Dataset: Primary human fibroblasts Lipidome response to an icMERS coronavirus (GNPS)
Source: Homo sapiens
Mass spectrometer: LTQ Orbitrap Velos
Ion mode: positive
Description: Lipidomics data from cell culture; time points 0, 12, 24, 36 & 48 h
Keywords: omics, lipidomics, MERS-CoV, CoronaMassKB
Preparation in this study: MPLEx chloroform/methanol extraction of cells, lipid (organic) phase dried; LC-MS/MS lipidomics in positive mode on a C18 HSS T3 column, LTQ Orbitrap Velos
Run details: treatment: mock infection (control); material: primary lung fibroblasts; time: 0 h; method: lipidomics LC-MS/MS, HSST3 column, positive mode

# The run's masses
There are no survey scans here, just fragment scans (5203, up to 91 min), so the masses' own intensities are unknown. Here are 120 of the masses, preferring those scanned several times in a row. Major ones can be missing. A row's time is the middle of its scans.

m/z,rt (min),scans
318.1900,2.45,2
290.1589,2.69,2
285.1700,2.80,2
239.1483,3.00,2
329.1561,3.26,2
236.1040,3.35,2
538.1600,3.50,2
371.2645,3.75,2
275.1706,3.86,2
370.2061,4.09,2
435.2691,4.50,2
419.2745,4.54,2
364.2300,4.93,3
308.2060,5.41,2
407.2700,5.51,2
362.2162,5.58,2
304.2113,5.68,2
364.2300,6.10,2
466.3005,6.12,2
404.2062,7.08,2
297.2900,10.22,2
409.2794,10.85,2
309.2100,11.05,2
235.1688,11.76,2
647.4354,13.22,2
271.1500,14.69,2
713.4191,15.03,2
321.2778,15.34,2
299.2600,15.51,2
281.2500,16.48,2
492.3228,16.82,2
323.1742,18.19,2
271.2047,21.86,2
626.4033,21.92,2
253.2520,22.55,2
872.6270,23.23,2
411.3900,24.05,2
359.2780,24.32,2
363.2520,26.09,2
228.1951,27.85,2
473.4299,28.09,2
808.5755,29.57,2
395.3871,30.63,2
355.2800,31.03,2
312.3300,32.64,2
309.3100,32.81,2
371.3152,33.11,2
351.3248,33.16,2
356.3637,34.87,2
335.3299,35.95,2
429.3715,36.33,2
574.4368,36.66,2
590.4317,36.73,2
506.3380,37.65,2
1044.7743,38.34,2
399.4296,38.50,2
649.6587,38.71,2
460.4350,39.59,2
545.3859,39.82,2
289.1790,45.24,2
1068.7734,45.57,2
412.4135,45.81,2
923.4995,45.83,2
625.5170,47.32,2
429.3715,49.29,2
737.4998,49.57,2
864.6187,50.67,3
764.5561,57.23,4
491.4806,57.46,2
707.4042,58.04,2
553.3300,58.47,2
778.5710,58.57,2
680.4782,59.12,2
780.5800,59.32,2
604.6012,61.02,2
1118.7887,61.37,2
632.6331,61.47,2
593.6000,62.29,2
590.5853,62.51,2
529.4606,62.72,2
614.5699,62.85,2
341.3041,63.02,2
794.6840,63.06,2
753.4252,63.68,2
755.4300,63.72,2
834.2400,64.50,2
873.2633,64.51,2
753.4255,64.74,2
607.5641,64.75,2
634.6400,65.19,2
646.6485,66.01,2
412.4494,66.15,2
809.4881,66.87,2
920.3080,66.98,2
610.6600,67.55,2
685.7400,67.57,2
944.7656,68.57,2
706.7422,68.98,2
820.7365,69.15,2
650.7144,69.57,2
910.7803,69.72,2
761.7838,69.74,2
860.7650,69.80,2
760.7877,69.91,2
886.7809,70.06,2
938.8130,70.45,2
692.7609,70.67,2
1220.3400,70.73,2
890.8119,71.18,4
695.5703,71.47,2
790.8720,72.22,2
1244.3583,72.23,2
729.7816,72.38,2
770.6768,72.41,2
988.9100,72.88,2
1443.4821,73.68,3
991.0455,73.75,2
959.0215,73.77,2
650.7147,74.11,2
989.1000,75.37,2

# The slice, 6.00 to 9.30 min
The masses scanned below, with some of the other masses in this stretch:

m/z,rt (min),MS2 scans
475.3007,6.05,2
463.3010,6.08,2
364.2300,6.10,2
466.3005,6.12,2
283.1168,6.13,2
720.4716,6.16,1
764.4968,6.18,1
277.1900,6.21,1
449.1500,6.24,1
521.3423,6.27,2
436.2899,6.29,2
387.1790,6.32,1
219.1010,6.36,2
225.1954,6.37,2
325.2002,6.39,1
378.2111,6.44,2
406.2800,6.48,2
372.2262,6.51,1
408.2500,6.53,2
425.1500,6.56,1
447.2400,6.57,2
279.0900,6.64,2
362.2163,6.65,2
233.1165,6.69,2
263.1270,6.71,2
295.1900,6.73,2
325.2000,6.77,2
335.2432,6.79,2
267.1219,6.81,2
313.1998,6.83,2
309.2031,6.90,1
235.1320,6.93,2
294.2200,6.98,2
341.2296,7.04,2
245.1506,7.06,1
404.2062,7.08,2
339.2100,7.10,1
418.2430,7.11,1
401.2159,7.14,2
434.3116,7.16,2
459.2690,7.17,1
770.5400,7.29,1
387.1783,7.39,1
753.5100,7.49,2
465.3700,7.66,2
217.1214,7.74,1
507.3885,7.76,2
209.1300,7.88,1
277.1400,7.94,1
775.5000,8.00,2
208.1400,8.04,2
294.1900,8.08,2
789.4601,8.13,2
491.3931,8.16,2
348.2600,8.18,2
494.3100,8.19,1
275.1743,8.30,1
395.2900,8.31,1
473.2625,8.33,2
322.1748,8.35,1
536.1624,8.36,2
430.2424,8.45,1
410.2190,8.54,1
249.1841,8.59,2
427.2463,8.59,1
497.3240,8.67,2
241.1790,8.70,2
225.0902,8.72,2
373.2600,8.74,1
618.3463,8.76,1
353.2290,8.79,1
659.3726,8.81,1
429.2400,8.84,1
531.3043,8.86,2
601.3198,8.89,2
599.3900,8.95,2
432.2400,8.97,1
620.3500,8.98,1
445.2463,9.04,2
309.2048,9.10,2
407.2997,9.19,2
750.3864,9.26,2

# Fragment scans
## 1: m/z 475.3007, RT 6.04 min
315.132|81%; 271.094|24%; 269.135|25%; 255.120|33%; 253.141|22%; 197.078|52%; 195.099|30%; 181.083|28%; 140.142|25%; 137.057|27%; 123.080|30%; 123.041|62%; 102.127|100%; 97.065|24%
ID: Small ions: 140.142 C9H18N+, 102.127 C6H16N+, 97.065 C6H9O+.

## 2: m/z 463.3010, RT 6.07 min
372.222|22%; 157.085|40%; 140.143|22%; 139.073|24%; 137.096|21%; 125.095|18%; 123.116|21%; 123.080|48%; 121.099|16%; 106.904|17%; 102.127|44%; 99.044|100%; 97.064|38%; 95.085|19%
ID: Small ions: 140.143 C9H18N+, 137.096 C9H13O+, 123.116 C9H15+, 102.127 C6H16N+, 95.085 C7H11+.

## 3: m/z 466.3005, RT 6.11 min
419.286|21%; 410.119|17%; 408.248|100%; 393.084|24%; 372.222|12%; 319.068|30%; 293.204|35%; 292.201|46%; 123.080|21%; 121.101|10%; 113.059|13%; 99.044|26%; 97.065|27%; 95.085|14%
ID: Small ions: 121.101 C9H13+, 99.044 C5H7O2+, 97.065 C6H9O+, 95.085 C7H11+.

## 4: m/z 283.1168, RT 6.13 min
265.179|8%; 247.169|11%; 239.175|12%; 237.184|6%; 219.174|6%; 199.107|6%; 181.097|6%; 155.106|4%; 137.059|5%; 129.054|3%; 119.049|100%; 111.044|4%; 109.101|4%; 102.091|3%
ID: Ion C14H19O6+, likely [M+H]+ of C14H18O6; structure open.
Peak formulas, by exact mass: 137.059 C8H9O2+ | 119.049 C8H7O+

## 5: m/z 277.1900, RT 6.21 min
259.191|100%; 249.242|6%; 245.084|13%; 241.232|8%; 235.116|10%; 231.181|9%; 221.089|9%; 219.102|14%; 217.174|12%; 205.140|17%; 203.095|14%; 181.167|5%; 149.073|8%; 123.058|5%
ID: Ion formula probably C16H25N2O2+. A better scan would help confirm this. Much of the strong signal is not assigned to this ion.

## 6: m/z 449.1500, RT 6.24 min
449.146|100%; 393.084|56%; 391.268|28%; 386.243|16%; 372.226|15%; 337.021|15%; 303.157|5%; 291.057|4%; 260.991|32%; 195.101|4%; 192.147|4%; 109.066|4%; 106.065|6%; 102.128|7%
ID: Small ions: 106.065 C7H8N+, 102.128 C6H16N+.

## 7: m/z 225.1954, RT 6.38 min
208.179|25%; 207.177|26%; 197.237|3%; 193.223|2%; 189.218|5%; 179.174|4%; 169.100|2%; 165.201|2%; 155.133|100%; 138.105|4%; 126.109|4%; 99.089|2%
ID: Composition C13H25N2O+; not identified further. A better scan would help confirm this. Much of the strong signal is not assigned to this ion.

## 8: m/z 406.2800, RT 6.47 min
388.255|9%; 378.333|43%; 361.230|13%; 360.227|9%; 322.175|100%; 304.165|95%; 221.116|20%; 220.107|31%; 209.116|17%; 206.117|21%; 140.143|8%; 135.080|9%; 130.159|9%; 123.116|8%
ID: Small ions: 140.143 C9H18N+, 130.159 C8H20N+, 123.116 C9H15+.

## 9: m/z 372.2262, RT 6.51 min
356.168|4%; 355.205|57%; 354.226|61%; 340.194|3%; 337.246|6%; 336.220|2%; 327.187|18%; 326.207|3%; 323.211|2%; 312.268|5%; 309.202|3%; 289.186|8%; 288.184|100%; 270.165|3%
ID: Ion formula probably C21H30N3O3+. Much of the strong signal is not assigned to this ion.

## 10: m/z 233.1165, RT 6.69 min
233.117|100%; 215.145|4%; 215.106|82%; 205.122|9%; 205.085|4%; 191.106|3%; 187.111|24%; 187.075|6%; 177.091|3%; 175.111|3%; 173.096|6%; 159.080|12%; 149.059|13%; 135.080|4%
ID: Composition C14H17O3+; not identified further.
Peak formulas, by exact mass: 233.117 precursor | 215.106 C14H15O2+ loss of H2O | 205.122 C13H17O2+ loss of CO | 205.085 C12H13O3+ loss of C2H4 | 187.111 C13H15O+ loss of CH2O2 | 187.075 C12H11O2+ loss of C2H6O | 173.096 C12H13O+ loss of C2H4O2 | 159.080 C11H11O+ loss of C3H6O2 | 149.059 C9H9O2+ loss of C5H8O | 135.080 C9H11O+ loss of C5H6O2

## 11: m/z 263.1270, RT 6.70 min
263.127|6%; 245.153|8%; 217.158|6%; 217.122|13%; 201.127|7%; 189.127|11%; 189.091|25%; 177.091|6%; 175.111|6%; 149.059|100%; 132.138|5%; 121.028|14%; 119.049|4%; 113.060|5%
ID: Composition C15H19O4+; not identified further.
Peak formulas, by exact mass: 263.127 precursor | 217.122 C14H17O2+ loss of CH2O2 | 201.127 C14H17O+ loss of CH2O3 | 189.127 C13H17O+ loss of C2H2O3 | 189.091 C12H13O2+ loss of C3H6O2 | 177.091 C11H13O2+ loss of C4H6O2 | 175.111 C12H15O+ loss of C3H4O3 | 149.059 C9H9O2+ | 121.028 C7H5O2+ | 119.049 C8H7O+ | 113.060 C6H9O2+

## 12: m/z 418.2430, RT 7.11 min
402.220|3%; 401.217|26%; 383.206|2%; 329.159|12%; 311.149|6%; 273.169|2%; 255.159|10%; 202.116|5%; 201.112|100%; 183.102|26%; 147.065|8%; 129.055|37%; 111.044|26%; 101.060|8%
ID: [M+NH4]+ of C20H32O8. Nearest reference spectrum (AA-BD)2 cylic, O=C1CCCCC(=O)OCCCCOC(=O)CCCCC(=O)OCCCCO1; the fit is partial, so an isomer is as likely.
Peak formulas, by exact mass: 401.217 C20H33O8+ loss of NH3 | 255.159 C14H23O4+ | 201.112 C10H17O4+ | 183.102 C10H15O3+ | 147.065 C6H11O4+ | 129.055 C6H9O3+ | 111.044 C6H7O2+ | 101.060 C5H9O2+

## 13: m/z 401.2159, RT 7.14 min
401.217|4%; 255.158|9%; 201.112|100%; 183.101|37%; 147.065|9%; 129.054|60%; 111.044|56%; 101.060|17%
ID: Appears at about the same time as scan 12, and together they fit one molecule, C20H32O8, as [M+NH4]+ there and [M+H]+ here. So this ion is probably C20H33O8+.
Peak formulas, by exact mass: 401.217 precursor | 255.158 C14H23O4+ | 201.112 C10H17O4+ | 183.101 C10H15O3+ | 147.065 C6H11O4+ | 129.054 C6H9O3+ | 111.044 C6H7O2+ | 101.060 C5H9O2+

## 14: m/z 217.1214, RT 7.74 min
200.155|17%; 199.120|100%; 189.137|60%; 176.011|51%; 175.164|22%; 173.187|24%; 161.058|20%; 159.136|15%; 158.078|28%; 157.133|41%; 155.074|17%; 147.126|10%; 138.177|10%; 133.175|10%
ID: Composition C14H17O2+; not identified further. A better scan would help confirm this. Much of the strong signal is not assigned to this ion.

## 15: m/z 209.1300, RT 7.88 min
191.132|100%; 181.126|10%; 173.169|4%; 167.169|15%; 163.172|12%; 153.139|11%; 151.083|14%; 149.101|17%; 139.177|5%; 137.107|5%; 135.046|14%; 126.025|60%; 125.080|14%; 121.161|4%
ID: Small ions: 153.139 C9H17N2+, 137.107 C8H13N2+.

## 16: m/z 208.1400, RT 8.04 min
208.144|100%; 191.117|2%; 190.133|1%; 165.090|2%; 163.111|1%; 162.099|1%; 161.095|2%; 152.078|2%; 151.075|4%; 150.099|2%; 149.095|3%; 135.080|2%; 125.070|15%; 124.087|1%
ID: No confident match or formula.

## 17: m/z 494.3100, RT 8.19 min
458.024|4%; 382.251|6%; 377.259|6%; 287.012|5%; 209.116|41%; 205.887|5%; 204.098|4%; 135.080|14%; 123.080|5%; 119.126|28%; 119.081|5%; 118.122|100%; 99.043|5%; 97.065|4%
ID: Small ions: 119.081 C4H11N2O2+, 118.122 C6H16NO+. Ranked ion formulas (unconfirmed): C27H44NO7+, score 0.26.

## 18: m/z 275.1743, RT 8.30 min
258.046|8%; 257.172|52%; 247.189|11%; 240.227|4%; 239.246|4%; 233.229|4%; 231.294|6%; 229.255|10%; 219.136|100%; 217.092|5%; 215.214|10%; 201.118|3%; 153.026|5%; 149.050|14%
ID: Ion C16H23N2O2+, likely [M+H]+ of C16H22N2O2; structure open. A better scan would help confirm this.
Peak formulas, by exact mass: 219.136 C14H19O2+ loss of C2H4N2

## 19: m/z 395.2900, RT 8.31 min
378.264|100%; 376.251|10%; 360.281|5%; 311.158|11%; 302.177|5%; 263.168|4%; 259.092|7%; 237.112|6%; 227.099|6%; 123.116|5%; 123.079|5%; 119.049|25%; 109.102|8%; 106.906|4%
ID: Neutral losses: NH3 to 378.264. Ranked ion formulas (unconfirmed): C22H39N2O4+, score 0.89. If right, neutral C22H38N2O4, [M+H]+. If C22H39N2O4+: assigned ions: 378.264 C22H36NO4+, 237.112 C13H17O4+, 123.116 C9H15+, 123.079 C8H11O+, 119.049 C8H7O+, 109.102 C8H13+.

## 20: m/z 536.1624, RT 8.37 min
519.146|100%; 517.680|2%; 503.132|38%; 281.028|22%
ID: Likely siloxane background ion. A better scan would help confirm this.

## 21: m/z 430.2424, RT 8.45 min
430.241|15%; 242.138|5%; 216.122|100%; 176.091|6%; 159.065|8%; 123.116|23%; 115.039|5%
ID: Likely COC(=O)CCC(=O)OCCN1C(C)(C)CC(OC(=O)CCC(=O)OC)CC1(C)C (C21H35NO8, [M+H]+).
Possible structures for C21H35NO8 [M+H]+ (probability): COC(=O)CCC(=O)OCCN1C(C)(C)CC(OC(=O)CCC(=O)OC)CC1(C)C: 0.77 | not listed: 0.23
Peak formulas, by exact mass: 430.241 precursor | 242.138 C12H20NO4+ | 216.122 C10H18NO4+ | 176.091 C7H14NO4+ | 159.065 C7H11O4+ (*CCOC(=O)CCC(=O)OC) | 123.116 C9H15+ | 115.039 C5H7O3+ (*C(=O)CCC(=O)OC)

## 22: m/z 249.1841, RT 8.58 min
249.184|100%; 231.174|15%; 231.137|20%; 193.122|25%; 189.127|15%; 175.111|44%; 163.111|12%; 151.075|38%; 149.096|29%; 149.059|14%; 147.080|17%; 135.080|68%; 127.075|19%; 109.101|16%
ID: Composition C16H25O2+; not identified further.
Peak formulas, by exact mass: 249.184 precursor | 231.174 C16H23O+ loss of H2O | 193.122 C12H17O2+ loss of C4H8 | 189.127 C13H17O+ loss of C3H8O | 175.111 C12H15O+ loss of C4H10O | 163.111 C11H15O+ loss of C5H10O | 151.075 C9H11O2+ loss of C7H14 | 149.096 C10H13O+ | 149.059 C9H9O2+ | 147.080 C10H11O+ | 135.080 C9H11O+ | 127.075 C7H11O2+ | 109.101 C8H13+

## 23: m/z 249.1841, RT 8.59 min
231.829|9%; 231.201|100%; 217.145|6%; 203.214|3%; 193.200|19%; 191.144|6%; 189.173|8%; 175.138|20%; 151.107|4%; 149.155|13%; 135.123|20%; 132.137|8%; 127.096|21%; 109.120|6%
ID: Composition C16H25O2+; not identified further. A better scan would help confirm this. Much of the strong signal is not assigned to this ion.

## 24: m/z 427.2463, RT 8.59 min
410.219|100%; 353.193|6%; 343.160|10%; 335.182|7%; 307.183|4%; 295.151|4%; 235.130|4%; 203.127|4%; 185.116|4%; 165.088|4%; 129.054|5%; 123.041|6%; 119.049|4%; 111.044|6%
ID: Neutral losses: NH3 to 410.219. Small ions: 111.044 C6H7O2+.

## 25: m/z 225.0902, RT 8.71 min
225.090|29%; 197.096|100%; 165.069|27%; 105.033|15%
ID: Composition C15H13O2+; not identified further.
Peak formulas, by exact mass: 225.090 precursor | 197.096 C14H13O+ loss of CO | 165.069 C13H9+ loss of C2H4O2 | 105.033 C7H5O+

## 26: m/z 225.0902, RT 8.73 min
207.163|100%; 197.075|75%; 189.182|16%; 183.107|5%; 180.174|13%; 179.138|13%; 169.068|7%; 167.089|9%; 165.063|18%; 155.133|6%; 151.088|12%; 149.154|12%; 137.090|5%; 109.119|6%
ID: Composition C15H13O2+; not identified further. A better scan would help confirm this. Much of the strong signal is not assigned to this ion.

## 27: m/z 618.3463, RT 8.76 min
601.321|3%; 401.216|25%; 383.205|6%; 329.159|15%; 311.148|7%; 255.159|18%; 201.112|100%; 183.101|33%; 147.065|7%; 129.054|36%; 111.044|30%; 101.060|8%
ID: Likely (AA-BD)3 cyclic, O=C1CCCCC(=O)OCCCCOC(=O)CCCCC(=O)OCCCCOC(=O)CCCCC(=O)OCCCCO1 (C30H48O12, [M+NH4]+). Class: Carboxylic acids and derivatives.
Possible structures for C30H48O12 [M+NH4]+ (probability): (AA-BD)3 cyclic, O=C1CCCCC(=O)OCCCCOC(=O)CCCCC(=O)OCCCCOC(=O)CCCCC(=O)OCCCCO1: 0.82 | not listed: 0.18
Peak formulas, by exact mass: 401.216 C20H33O8+ | 383.205 C20H31O7+ | 329.159 C16H25O7+ | 311.148 C16H23O6+ | 255.159 C14H23O4+ | 201.112 C10H17O4+ | 183.101 C10H15O3+ | 147.065 C6H11O4+ | 129.054 C6H9O3+ | 111.044 C6H7O2+ | 101.060 C5H9O2+

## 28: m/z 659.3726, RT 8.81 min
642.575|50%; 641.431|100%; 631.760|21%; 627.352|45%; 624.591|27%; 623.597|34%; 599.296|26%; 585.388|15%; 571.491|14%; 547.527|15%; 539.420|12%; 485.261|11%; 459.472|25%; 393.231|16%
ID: Composition C32H55N2O12+; not identified further. Another ion of the same compound would help confirm this. Much of the strong signal is not assigned to this ion.

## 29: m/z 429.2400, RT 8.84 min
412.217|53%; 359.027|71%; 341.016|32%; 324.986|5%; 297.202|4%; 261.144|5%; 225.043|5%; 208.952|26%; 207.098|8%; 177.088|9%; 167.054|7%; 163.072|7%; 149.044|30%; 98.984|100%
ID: Likely siloxane background ion.

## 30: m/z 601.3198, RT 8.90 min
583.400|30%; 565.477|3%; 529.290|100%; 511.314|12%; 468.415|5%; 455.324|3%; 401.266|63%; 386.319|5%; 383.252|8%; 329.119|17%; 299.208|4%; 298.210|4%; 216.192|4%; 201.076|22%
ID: Ion formula probably C30H49O12+. A better scan would help confirm this. Much of the strong signal is not assigned to this ion.

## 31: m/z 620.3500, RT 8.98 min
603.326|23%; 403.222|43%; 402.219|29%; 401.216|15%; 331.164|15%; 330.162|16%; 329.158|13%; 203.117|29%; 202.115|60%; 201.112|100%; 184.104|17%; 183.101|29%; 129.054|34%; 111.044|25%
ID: Neutral losses: NH3 to 603.326. Small ions: 111.044 C6H7O2+. Ranked ion formulas (unconfirmed): C30H51N3NaO9+, score 0.12.

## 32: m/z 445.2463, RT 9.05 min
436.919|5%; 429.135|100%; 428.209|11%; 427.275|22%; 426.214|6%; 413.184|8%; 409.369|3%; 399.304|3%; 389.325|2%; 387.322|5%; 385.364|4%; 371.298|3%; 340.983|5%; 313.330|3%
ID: Likely siloxane background ion. A better scan would help confirm this.

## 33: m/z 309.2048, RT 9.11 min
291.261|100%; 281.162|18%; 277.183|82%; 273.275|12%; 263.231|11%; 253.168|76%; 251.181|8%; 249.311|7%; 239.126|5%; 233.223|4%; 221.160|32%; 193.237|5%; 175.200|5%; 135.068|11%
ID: Composition C18H29O4+; not identified further. A better scan would help confirm this. Much of the strong signal is not assigned to this ion.

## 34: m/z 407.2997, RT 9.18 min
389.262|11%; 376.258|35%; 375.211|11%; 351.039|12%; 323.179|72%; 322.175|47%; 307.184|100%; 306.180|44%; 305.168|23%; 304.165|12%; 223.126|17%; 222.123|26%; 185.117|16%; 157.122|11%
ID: Neutral losses: CH5N to 376.258.

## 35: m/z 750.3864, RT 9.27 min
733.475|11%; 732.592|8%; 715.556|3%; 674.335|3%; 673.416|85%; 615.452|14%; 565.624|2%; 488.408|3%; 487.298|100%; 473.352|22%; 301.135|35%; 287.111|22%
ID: Composition C35H60NO16+; not identified further. A better scan would help confirm this.
Peak formulas, by exact mass: 287.111 C13H19O7+

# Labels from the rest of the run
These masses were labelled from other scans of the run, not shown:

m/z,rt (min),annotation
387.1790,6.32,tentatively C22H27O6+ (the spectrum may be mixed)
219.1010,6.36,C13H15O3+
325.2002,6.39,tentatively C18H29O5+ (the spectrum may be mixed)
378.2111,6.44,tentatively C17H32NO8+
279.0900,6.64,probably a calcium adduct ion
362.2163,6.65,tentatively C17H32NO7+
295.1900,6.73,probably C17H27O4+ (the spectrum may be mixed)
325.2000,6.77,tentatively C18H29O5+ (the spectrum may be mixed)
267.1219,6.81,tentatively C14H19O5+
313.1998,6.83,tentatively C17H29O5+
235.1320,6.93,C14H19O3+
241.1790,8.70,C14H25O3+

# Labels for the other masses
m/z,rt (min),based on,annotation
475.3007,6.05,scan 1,unlabelled
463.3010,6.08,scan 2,unlabelled
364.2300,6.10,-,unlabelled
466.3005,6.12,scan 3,unlabelled
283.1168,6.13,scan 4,probably C14H18O6 [M+H]+
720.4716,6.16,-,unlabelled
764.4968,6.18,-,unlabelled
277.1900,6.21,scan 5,tentatively C16H25N2O2+ (the spectrum may be mixed)
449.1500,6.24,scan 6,unlabelled
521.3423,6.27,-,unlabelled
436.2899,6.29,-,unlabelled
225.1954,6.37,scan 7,probably C13H25N2O+ (the spectrum may be mixed)
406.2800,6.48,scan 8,unlabelled
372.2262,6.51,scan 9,tentatively C21H30N3O3+ (the spectrum may be mixed)
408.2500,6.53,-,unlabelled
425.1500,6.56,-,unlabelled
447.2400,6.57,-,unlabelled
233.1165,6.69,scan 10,C14H17O3+
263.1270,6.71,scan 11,C15H19O4+
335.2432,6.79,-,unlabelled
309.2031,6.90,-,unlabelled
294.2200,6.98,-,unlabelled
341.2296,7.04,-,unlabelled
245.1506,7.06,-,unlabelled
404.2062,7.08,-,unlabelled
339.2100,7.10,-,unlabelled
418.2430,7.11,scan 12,"tentatively (AA-BD)2 cylic or an isomer, C20H32O8 [M+NH4]+, usually a lab contaminant"
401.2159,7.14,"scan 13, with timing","probably [M+H]+ of the molecule that gives 418.2430 (tentatively (AA-BD)2 cylic or an isomer), usually a lab contaminant"
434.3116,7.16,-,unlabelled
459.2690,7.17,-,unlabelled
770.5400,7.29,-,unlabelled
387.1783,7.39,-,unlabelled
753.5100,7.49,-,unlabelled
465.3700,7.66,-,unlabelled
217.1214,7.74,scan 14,probably C14H17O2+ (the spectrum may be mixed)
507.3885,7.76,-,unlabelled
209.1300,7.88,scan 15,unlabelled
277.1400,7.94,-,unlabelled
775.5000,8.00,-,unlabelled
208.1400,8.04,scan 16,unlabelled
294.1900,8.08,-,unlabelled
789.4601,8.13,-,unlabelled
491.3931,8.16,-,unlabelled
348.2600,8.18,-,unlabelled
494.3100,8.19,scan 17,unlabelled
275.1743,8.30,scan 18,probably C16H22N2O2 [M+H]+
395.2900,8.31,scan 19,unlabelled
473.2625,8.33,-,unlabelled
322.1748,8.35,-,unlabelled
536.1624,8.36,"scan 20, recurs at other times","probably a siloxane background ion (perhaps background, or a peak's tail)"
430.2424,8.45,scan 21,"likely COC(=O)CCC(=O)OCCN1C(C)(C)CC(OC(=O)CCC(=O)OC)CC1(C)C, C21H35NO8 [M+H]+, usually a lab contaminant"
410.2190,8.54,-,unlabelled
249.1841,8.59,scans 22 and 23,C16H25O2+
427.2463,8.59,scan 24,unlabelled
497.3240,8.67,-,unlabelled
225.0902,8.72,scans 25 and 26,C15H13O2+
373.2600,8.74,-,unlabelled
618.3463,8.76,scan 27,"likely (AA-BD)3 cyclic, C30H48O12 [M+NH4]+, usually a lab contaminant"
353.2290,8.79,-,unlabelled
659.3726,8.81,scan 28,probably C32H55N2O12+ (the spectrum may be mixed)
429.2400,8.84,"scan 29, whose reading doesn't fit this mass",unlabelled
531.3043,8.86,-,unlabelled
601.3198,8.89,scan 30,tentatively C30H49O12+ (the spectrum may be mixed)
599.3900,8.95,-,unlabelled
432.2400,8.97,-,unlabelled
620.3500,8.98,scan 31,unlabelled
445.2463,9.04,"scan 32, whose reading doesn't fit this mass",unlabelled
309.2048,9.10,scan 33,probably C18H29O4+ (the spectrum may be mixed)
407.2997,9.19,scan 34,unlabelled
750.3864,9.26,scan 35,probably C35H60NO16+

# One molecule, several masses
- At 7.11 min, 2 masses probably come from one molecule, tentatively (AA-BD)2 cylic or an isomer (C20H32O8), usually a lab contaminant: 418.2430 [M+NH4]+ and 401.2159 [M+H]+.